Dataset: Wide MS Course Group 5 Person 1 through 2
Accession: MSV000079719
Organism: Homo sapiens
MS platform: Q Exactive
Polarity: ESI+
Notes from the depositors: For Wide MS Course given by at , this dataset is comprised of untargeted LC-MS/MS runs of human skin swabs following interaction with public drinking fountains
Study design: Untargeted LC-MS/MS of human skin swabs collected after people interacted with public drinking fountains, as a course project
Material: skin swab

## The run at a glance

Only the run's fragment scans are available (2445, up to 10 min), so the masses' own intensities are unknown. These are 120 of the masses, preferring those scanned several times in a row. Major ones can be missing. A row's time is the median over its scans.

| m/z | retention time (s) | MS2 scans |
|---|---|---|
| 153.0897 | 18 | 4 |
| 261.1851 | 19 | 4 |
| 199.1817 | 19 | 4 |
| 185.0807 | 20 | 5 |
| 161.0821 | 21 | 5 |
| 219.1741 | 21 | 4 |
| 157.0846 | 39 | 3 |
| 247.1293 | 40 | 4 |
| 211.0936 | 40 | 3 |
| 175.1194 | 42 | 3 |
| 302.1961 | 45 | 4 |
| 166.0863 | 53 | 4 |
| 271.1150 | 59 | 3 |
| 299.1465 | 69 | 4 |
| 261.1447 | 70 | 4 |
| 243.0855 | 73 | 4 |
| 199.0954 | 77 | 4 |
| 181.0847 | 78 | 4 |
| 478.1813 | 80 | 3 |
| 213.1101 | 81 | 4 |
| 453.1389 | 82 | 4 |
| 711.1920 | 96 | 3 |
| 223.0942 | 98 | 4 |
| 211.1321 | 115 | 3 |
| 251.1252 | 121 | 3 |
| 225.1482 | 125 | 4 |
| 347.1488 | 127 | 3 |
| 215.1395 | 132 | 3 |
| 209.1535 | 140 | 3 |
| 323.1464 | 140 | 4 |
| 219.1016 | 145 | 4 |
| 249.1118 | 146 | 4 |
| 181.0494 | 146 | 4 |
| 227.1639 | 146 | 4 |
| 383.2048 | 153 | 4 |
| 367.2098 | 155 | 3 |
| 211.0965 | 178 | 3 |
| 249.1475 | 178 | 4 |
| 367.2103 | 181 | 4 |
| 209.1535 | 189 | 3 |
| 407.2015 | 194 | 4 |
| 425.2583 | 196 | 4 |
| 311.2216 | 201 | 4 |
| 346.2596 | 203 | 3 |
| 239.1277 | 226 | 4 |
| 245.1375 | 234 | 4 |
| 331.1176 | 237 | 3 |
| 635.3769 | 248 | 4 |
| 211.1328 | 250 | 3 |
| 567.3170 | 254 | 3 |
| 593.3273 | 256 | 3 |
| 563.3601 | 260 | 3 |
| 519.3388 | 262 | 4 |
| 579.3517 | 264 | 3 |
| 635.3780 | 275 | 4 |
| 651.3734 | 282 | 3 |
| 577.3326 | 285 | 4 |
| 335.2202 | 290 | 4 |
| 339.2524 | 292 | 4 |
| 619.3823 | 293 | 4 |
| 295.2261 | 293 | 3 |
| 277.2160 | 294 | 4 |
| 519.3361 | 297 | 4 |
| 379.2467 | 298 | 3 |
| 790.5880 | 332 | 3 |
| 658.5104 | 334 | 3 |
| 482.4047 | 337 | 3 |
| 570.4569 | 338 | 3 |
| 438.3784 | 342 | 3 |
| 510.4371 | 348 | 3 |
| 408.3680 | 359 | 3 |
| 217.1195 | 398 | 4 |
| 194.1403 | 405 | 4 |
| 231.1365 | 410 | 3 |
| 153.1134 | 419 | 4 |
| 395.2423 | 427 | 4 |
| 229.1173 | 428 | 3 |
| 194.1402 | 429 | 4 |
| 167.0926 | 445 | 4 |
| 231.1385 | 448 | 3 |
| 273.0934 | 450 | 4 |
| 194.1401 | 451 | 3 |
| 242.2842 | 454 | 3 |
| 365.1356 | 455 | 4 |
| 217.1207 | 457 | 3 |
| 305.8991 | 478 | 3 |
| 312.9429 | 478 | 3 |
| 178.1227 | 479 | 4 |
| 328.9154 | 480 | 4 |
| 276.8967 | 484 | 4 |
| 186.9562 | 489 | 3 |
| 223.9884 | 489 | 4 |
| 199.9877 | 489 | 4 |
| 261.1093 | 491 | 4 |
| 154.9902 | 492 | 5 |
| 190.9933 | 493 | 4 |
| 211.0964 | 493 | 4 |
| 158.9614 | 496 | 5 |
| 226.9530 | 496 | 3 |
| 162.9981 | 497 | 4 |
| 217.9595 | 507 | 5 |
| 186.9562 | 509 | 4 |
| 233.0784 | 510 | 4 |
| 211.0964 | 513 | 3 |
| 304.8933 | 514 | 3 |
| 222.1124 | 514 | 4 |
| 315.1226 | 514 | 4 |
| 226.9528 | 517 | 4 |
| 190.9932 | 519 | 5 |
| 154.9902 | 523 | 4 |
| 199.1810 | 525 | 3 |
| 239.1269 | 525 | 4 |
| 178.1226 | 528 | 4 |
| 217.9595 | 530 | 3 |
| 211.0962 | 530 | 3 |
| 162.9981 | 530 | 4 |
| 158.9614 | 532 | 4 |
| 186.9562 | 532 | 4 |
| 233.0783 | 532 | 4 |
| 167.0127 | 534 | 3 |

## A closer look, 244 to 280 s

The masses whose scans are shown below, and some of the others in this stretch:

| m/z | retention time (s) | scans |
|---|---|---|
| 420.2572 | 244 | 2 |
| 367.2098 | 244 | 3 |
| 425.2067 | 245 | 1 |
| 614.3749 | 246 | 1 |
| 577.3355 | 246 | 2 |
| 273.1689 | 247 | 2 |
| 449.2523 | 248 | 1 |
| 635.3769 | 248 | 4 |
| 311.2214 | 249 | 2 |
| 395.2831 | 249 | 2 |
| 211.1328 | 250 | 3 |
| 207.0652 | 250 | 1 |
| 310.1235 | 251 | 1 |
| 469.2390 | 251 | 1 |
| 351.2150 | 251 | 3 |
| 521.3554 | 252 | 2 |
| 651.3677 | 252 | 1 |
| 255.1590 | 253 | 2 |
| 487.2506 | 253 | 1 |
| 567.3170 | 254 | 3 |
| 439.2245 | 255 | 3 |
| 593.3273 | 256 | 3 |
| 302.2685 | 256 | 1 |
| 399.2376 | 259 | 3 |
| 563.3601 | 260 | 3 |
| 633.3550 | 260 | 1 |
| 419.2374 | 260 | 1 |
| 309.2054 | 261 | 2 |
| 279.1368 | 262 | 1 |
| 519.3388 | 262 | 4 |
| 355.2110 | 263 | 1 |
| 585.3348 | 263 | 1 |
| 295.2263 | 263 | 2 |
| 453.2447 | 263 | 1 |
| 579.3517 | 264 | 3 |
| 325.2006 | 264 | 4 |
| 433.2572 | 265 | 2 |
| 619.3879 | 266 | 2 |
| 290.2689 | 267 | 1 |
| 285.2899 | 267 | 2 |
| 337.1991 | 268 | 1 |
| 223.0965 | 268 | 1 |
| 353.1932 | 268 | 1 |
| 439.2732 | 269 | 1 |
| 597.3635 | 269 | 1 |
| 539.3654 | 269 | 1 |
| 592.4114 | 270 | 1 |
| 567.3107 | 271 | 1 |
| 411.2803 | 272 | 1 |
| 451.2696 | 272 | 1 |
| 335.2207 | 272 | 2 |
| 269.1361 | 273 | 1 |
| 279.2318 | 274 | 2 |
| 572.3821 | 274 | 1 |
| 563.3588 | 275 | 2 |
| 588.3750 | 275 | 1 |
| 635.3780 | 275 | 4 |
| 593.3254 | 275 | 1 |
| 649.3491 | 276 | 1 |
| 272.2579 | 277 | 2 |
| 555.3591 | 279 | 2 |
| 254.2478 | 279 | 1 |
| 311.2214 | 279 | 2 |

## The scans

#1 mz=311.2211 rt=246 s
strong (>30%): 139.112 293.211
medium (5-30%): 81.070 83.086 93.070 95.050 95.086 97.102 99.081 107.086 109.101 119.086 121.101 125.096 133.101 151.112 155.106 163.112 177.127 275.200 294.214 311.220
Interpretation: Ion formula C18H31O4+; adduct and structure open. Estimated probability 1.00.
Annotated peaks: 81.070 = C6H9+; 83.086 = C6H11+; 93.070 = C7H9+; 95.050 = C6H7O+; 95.086 = C7H11+; 97.102 = C7H13+; 99.081 = C6H11O+; 107.086 = C8H11+; 109.101 = C8H13+; 119.086 = C9H11+; 121.101 = C9H13+; 133.101 = C10H13+; 139.112 = C9H15O+; 151.112 = C10H15O+; 155.106 = C9H15O2+; 163.112 = C11H15O+; 177.127 = C12H17O+; 275.200 = C18H27O2+ loss of 2 H2O; 293.211 = C18H29O3+ loss of H2O; 311.220 = precursor

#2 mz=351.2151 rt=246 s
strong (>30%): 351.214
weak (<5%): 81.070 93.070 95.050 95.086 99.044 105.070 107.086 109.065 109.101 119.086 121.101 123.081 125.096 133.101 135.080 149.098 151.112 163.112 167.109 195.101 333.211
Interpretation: Ion formula C18H32NaO5+; adduct and structure open. Another ion of the same compound would help confirm this. Estimated probability 0.97.
Annotated peaks: 81.070 = C6H9+; 93.070 = C7H9+; 95.050 = C6H7O+; 95.086 = C7H11+; 99.044 = C5H7O2+; 105.070 = C8H9+; 107.086 = C8H11+; 109.065 = C7H9O+; 109.101 = C8H13+; 119.086 = C9H11+; 121.101 = C9H13+; 133.101 = C10H13+; 135.080 = C9H11O+; 151.112 = C10H15O+; 163.112 = C11H15O+; 195.101 = C11H15O3+; 351.214 = precursor

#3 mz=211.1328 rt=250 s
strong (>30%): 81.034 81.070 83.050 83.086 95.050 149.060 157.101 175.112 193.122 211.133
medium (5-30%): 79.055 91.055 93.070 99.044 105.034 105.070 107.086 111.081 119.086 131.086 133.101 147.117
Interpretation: Ion formula C12H19O3+; adduct and structure open. Estimated probability 1.00.
Annotated peaks: 79.055 = C6H7+; 81.034 = C5H5O+; 81.070 = C6H9+; 83.050 = C5H7O+; 83.086 = C6H11+; 91.055 = C7H7+; 93.070 = C7H9+; 95.050 = C6H7O+; 99.044 = C5H7O2+; 105.034 = C7H5O+; 105.070 = C8H9+; 107.086 = C8H11+; 111.081 = C7H11O+; 119.086 = C9H11+ loss of C3H8O3; 131.086 = C10H11+; 133.101 = C10H13+ loss of C2H6O3; 147.117 = C11H15+ loss of CH2O2 + H2O; 149.060 = C9H9O2+; 157.101 = C12H13+ loss of 3 H2O; 175.112 = C12H15O+ loss of 2 H2O; 193.122 = C12H17O2+ loss of H2O; 211.133 = precursor

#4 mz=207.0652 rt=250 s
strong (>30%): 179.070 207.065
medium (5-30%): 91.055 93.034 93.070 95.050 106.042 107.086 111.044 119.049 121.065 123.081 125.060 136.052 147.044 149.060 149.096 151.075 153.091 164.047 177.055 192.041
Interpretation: Ion formula C11H11O4+; adduct and structure open. Estimated probability 1.00.
Annotated peaks: 91.055 = C7H7+; 93.034 = C6H5O+; 93.070 = C7H9+; 95.050 = C6H7O+; 106.042 = C7H6O+•; 107.086 = C8H11+ loss of C3O4; 111.044 = C6H7O2+ loss of C5H4O2; 119.049 = C8H7O+ loss of C3H4O3; 121.065 = C8H9O+ loss of C3H2O3; 125.060 = C7H9O2+ loss of C4H2O2; 136.052 = C8H8O2+•; 147.044 = C9H7O2+ loss of C2H4O2; 149.060 = C9H9O2+ loss of C2H2O2; 151.075 = C9H11O2+ loss of C2O2; 164.047 = C9H8O3+•; 177.055 = C10H9O3+ loss of CH2O; 179.070 = C10H11O3+ loss of CO; 192.041 = C10H8O4+•; 207.065 = precursor

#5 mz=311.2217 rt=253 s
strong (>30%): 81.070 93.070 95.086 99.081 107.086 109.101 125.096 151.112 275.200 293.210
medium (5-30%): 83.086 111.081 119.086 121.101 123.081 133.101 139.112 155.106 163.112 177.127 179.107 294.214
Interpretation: Ion formula C18H31O4+; adduct and structure open. Estimated probability 1.00.
Annotated peaks: 81.070 = C6H9+; 83.086 = C6H11+; 93.070 = C7H9+; 95.086 = C7H11+; 99.081 = C6H11O+; 107.086 = C8H11+; 109.101 = C8H13+; 111.081 = C7H11O+; 119.086 = C9H11+; 121.101 = C9H13+; 133.101 = C10H13+; 139.112 = C9H15O+; 151.112 = C10H15O+; 155.106 = C9H15O2+; 163.112 = C11H15O+; 177.127 = C12H17O+; 179.107 = C11H15O2+; 275.200 = C18H27O2+ loss of 2 H2O; 293.210 = C18H29O3+ loss of H2O

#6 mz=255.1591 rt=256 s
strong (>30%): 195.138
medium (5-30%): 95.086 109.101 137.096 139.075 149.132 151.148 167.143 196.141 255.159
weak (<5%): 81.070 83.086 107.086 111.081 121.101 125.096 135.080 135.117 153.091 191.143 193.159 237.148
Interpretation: Ion formula C14H23O4+; adduct and structure open. Estimated probability 0.99.
Annotated peaks: 95.086 = C7H11+; 109.101 = C8H13+; 137.096 = C9H13O+; 139.075 = C8H11O2+; 149.132 = C11H17+; 151.148 = C11H19+; 167.143 = C11H19O+ loss of C3H4O3; 195.138 = C12H19O2+ loss of C2H4O2; 255.159 = precursor

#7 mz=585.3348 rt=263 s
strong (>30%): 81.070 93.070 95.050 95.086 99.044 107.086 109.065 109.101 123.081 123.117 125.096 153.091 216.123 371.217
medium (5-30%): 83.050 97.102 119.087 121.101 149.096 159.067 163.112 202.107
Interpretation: Small ions: 163.112 C11H15O+, 149.096 C10H13O+, 123.117 C9H15+, 121.101 C9H13+, 109.101 C8H13+, 109.065 C7H9O+, 107.086 C8H11+, 99.044 C5H7O2+, 97.102 C7H13+, 95.086 C7H11+, 95.050 C6H7O+, 93.070 C7H9+, 83.050 C5H7O+, 81.070 C6H9+.

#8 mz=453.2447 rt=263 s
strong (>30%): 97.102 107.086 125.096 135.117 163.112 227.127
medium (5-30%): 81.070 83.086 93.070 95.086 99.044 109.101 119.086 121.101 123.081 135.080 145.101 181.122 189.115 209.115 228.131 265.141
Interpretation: Ion formula probably C22H38NaO8+. Another ion of the same compound would help confirm this. Estimated probability 0.87.
Annotated peaks: 81.070 = C6H9+; 83.086 = C6H11+; 93.070 = C7H9+; 95.086 = C7H11+; 97.102 = C7H13+; 99.044 = C5H7O2+; 107.086 = C8H11+; 109.101 = C8H13+; 119.086 = C9H11+; 121.101 = C9H13+; 135.080 = C9H11O+; 135.117 = C10H15+; 145.101 = C11H13+; 163.112 = C11H15O+; 181.122 = C11H17O2+; 209.115 = C10H18NaO3+; 227.127 = C12H19O4+; 265.141 = C13H22NaO4+

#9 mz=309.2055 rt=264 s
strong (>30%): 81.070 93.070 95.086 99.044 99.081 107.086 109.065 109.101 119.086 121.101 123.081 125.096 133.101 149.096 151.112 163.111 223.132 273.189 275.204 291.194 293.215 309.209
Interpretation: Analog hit: FA 18:3;O2 | [M+H-H2O]+ | delta +15.9949 | +O. That gives C18H29O4+. The scaffold is a hypothesis.
Annotated peaks: 81.070 = C6H9+; 93.070 = C7H9+; 95.086 = C7H11+; 99.044 = C5H7O2+; 99.081 = C6H11O+; 107.086 = C8H11+; 109.065 = C7H9O+; 109.101 = C8H13+; 119.086 = C9H11+; 121.101 = C9H13+; 133.101 = C10H13+; 149.096 = C10H13O+; 151.112 = C10H15O+; 163.111 = C11H15O+; 291.194 = C18H27O3+ loss of H2O; 309.209 = precursor

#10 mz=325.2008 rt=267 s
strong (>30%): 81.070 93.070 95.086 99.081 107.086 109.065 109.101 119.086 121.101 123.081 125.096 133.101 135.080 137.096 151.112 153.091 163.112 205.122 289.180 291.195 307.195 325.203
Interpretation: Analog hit: FA 18:3;O2 | [M+H-H2O]+ | delta +31.9898 | +O2. Ion formula C18H29O5+. The formula is firmer than the structure.
Annotated peaks: 81.070 = C6H9+; 93.070 = C7H9+; 95.086 = C7H11+; 107.086 = C8H11+; 109.065 = C7H9O+; 109.101 = C8H13+; 119.086 = C9H11+; 121.101 = C9H13+; 133.101 = C10H13+; 135.080 = C9H11O+; 137.096 = C9H13O+; 151.112 = C10H15O+; 153.091 = C9H13O2+; 163.112 = C11H15O+; 325.203 = precursor

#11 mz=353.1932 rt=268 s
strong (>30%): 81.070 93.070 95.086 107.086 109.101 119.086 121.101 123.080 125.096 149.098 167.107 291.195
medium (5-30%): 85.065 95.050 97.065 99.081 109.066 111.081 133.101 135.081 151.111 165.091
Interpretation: Small ions: 135.081 C9H11O+, 133.101 C10H13+, 121.101 C9H13+, 119.086 C9H11+, 111.081 C7H11O+, 109.101 C8H13+, 107.086 C8H11+, 99.081 C6H11O+, 97.065 C6H9O+, 95.086 C7H11+, 95.050 C6H7O+, 93.070 C7H9+, 85.065 C5H9O+, 81.070 C6H9+.

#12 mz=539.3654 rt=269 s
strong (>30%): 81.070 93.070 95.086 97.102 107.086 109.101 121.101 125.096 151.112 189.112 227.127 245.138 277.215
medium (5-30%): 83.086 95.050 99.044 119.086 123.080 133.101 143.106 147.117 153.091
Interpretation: Small ions: 147.117 C11H15+, 133.101 C10H13+, 121.101 C9H13+, 119.086 C9H11+, 109.101 C8H13+, 107.086 C8H11+, 99.044 C5H7O2+, 97.102 C7H13+, 95.086 C7H11+, 95.050 C6H7O+, 93.070 C7H9+, 83.086 C6H11+, 81.070 C6H9+.

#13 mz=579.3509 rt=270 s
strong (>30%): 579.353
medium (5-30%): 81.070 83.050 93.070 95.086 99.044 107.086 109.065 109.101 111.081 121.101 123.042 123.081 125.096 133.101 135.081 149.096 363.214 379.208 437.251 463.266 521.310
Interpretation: Small ions: 149.096 C10H13O+, 135.081 C9H11O+, 133.101 C10H13+, 121.101 C9H13+, 111.081 C7H11O+, 109.101 C8H13+, 109.065 C7H9O+, 107.086 C8H11+, 99.044 C5H7O2+, 95.086 C7H11+, 93.070 C7H9+, 83.050 C5H7O+, 81.070 C6H9+. Formula candidates: C30H52NaO9+, score 0.15.

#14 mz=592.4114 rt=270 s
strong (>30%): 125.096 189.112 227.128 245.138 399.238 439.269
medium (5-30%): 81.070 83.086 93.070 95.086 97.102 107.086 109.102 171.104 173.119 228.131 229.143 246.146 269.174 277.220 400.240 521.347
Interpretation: Small ions: 109.102 C8H13+, 107.086 C8H11+, 97.102 C7H13+, 95.086 C7H11+, 93.070 C7H9+, 83.086 C6H11+, 81.070 C6H9+.

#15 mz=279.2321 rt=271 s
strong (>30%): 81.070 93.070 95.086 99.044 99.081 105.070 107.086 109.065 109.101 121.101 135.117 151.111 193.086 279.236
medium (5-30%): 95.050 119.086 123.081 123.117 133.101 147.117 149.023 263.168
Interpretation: [M+H]+ of C18H30O2. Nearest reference: FA 18:3; the fit is partial.
Annotated peaks: 81.070 = C6H9+; 93.070 = C7H9+; 95.086 = C7H11+; 99.081 = C6H11O+; 105.070 = C8H9+; 107.086 = C8H11+; 109.065 = C7H9O+; 109.101 = C8H13+; 119.086 = C9H11+; 121.101 = C9H13+; 123.117 = C9H15+; 133.101 = C10H13+; 135.117 = C10H15+; 147.117 = C11H15+; 151.111 = C10H15O+

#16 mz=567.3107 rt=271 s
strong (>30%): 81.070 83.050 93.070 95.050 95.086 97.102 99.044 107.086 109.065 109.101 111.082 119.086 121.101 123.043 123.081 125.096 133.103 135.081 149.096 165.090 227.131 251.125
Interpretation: Small ions: 135.081 C9H11O+, 121.101 C9H13+, 119.086 C9H11+, 109.101 C8H13+, 109.065 C7H9O+, 107.086 C8H11+, 99.044 C5H7O2+, 97.102 C7H13+, 95.086 C7H11+, 95.050 C6H7O+, 93.070 C7H9+, 83.050 C5H7O+, 81.070 C6H9+.

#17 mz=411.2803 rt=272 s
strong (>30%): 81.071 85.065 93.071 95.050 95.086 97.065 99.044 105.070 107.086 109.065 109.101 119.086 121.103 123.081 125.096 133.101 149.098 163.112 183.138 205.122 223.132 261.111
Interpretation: Small ions: 133.101 C10H13+, 119.086 C9H11+, 109.101 C8H13+, 109.065 C7H9O+, 107.086 C8H11+, 105.070 C8H9+, 99.044 C5H7O2+, 97.065 C6H9O+, 95.086 C7H11+, 95.050 C6H7O+, 85.065 C5H9O+.

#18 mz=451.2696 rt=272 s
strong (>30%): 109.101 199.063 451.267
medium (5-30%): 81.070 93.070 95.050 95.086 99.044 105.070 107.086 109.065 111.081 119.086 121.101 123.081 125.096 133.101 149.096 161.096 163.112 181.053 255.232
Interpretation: Ion formula C25H39O7+; adduct and structure open. Estimated probability 0.93.
Annotated peaks: 81.070 = C6H9+; 93.070 = C7H9+; 95.050 = C6H7O+; 95.086 = C7H11+; 99.044 = C5H7O2+; 105.070 = C8H9+; 107.086 = C8H11+; 109.065 = C7H9O+; 109.101 = C8H13+; 111.081 = C7H11O+; 119.086 = C9H11+; 121.101 = C9H13+; 133.101 = C10H13+; 149.096 = C10H13O+; 161.096 = C11H13O+; 163.112 = C11H15O+; 255.232 = C16H31O2+; 451.267 = precursor

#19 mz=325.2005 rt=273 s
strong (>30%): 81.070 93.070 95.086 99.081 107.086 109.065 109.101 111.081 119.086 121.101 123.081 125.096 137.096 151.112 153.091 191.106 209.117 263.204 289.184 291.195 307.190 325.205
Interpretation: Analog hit: FA 18:3;O2 | [M+H-H2O]+ | delta +31.9898 | +O2. Ion formula C18H29O5+. Treat the relationship as a lead only.
Annotated peaks: 81.070 = C6H9+; 93.070 = C7H9+; 95.086 = C7H11+; 107.086 = C8H11+; 109.065 = C7H9O+; 109.101 = C8H13+; 111.081 = C7H11O+; 119.086 = C9H11+; 121.101 = C9H13+; 137.096 = C9H13O+; 151.112 = C10H15O+; 153.091 = C9H13O2+; 191.106 = C12H15O2+; 209.117 = C12H17O3+; 307.190 = C18H27O4+ loss of H2O; 325.205 = precursor

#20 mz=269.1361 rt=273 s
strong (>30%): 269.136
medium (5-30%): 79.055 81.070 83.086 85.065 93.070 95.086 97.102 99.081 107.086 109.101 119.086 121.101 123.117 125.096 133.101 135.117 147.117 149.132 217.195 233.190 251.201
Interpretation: Ion formula probably C12H22NaO5+. Estimated probability 0.56.
Annotated peaks: 79.055 = C6H7+; 81.070 = C6H9+; 83.086 = C6H11+; 85.065 = C5H9O+; 93.070 = C7H9+; 95.086 = C7H11+; 97.102 = C7H13+; 99.081 = C6H11O+; 107.086 = C8H11+; 109.101 = C8H13+; 119.086 = C9H11+; 121.101 = C9H13+; 123.117 = C9H15+; 133.101 = C10H13+; 135.117 = C10H15+; 147.117 = C11H15+; 149.132 = C11H17+; 269.136 = precursor

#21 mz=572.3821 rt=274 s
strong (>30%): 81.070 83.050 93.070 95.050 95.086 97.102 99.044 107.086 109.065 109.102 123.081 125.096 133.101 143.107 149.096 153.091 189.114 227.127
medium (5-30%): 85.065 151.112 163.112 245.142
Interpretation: Small ions: 163.112 C11H15O+, 133.101 C10H13+, 109.102 C8H13+, 109.065 C7H9O+, 107.086 C8H11+, 99.044 C5H7O2+, 97.102 C7H13+, 95.086 C7H11+, 95.050 C6H7O+, 93.070 C7H9+, 85.065 C5H9O+, 83.050 C5H7O+, 81.070 C6H9+.

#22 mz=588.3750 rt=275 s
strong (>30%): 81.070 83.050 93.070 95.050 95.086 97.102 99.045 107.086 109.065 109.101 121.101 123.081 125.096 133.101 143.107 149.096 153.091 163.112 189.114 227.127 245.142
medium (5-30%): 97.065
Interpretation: Ion formula probably C30H54NO10+. Estimated probability 0.81.
Annotated peaks: 81.070 = C6H9+; 83.050 = C5H7O+; 93.070 = C7H9+; 95.050 = C6H7O+; 95.086 = C7H11+; 97.065 = C6H9O+; 97.102 = C7H13+; 99.045 = C5H7O2+; 107.086 = C8H11+; 109.065 = C7H9O+; 109.101 = C8H13+; 121.101 = C9H13+; 133.101 = C10H13+; 143.107 = C8H15O2+; 149.096 = C10H13O+; 153.091 = C9H13O2+; 163.112 = C11H15O+; 189.114 = C12H15NO+•; 227.127 = C12H19O4+; 245.142 = C15H19NO2+•

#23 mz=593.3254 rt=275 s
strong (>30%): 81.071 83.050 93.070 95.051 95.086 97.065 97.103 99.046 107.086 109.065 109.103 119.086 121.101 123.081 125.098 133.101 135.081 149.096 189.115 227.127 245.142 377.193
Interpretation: Small ions: 135.081 C9H11O+, 133.101 C10H13+, 121.101 C9H13+, 119.086 C9H11+, 109.065 C7H9O+, 107.086 C8H11+, 97.065 C6H9O+, 95.086 C7H11+, 93.070 C7H9+, 83.050 C5H7O+, 81.071 C6H9+.

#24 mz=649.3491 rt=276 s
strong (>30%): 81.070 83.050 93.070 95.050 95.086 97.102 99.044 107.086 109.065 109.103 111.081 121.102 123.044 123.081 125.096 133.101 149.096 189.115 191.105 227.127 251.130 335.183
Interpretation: Small ions: 149.096 C10H13O+, 133.101 C10H13+, 121.102 C9H13+, 111.081 C7H11O+, 109.065 C7H9O+, 107.086 C8H11+, 99.044 C5H7O2+, 97.102 C7H13+, 95.086 C7H11+, 95.050 C6H7O+, 93.070 C7H9+, 83.050 C5H7O+, 81.070 C6H9+.

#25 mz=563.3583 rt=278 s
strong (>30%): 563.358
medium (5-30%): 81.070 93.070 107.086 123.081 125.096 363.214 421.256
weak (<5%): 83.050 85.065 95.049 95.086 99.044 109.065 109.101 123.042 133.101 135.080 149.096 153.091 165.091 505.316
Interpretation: Small ions: 133.101 C10H13+, 109.101 C8H13+, 109.065 C7H9O+, 107.086 C8H11+, 99.044 C5H7O2+, 95.086 C7H11+, 95.049 C6H7O+, 93.070 C7H9+, 85.065 C5H9O+, 83.050 C5H7O+, 81.070 C6H9+.

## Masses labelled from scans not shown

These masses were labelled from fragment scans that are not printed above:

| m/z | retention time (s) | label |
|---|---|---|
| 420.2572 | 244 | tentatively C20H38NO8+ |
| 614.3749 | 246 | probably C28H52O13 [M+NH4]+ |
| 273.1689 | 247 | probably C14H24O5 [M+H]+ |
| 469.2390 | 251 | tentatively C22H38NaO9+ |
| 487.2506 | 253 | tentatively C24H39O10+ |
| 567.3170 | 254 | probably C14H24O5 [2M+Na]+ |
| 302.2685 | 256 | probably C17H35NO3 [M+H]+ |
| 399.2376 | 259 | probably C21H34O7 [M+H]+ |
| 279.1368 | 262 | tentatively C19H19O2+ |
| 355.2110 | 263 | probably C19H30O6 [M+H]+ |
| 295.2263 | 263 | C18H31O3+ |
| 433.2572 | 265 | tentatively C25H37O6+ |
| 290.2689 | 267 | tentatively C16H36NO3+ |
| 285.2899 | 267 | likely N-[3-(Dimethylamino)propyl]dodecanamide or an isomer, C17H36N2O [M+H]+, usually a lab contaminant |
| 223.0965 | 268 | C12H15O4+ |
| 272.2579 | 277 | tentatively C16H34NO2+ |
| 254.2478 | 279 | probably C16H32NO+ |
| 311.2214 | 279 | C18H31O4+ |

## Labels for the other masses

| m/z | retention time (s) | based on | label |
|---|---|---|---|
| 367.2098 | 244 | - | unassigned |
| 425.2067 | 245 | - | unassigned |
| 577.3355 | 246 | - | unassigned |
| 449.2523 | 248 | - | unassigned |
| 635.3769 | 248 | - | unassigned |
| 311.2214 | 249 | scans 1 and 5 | C18H31O4+ |
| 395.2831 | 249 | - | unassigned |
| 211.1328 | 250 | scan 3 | C12H19O3+ |
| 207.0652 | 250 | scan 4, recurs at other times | C11H11O4+ (perhaps background, or a peak's tail) |
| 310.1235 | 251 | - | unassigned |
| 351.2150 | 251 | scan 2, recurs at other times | probably C18H32NaO5+ (perhaps background, or a peak's tail) |
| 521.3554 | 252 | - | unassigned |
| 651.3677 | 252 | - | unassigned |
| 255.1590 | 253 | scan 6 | C14H23O4+ |
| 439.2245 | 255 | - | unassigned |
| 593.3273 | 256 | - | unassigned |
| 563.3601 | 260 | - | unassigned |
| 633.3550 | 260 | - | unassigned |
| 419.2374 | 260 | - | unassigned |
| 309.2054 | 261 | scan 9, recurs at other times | C18H29O4+ (perhaps background, or a peak's tail) |
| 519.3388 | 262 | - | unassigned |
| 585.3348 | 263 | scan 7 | unassigned |
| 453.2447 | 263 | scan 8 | tentatively C22H38NaO8+ |
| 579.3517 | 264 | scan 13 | unassigned |
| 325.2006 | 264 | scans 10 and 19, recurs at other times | C18H29O5+ (perhaps background, or a peak's tail) |
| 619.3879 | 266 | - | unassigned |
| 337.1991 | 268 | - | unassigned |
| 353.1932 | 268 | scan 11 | unassigned |
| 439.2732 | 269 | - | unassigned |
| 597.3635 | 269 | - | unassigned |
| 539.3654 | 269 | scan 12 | unassigned |
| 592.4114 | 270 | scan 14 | unassigned |
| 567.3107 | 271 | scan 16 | unassigned |
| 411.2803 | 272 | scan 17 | unassigned |
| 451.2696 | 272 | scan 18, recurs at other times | C25H39O7+ (perhaps background, or a peak's tail) |
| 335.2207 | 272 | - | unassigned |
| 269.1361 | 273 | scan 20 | tentatively C12H22NaO5+ |
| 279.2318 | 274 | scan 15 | tentatively FA 18:3 or an isomer, C18H30O2 [M+H]+ |
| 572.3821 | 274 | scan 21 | unassigned |
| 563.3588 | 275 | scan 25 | unassigned |
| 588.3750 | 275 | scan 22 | tentatively C30H54NO10+ |
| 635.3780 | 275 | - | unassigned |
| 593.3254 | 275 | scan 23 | unassigned |
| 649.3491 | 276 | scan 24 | unassigned |
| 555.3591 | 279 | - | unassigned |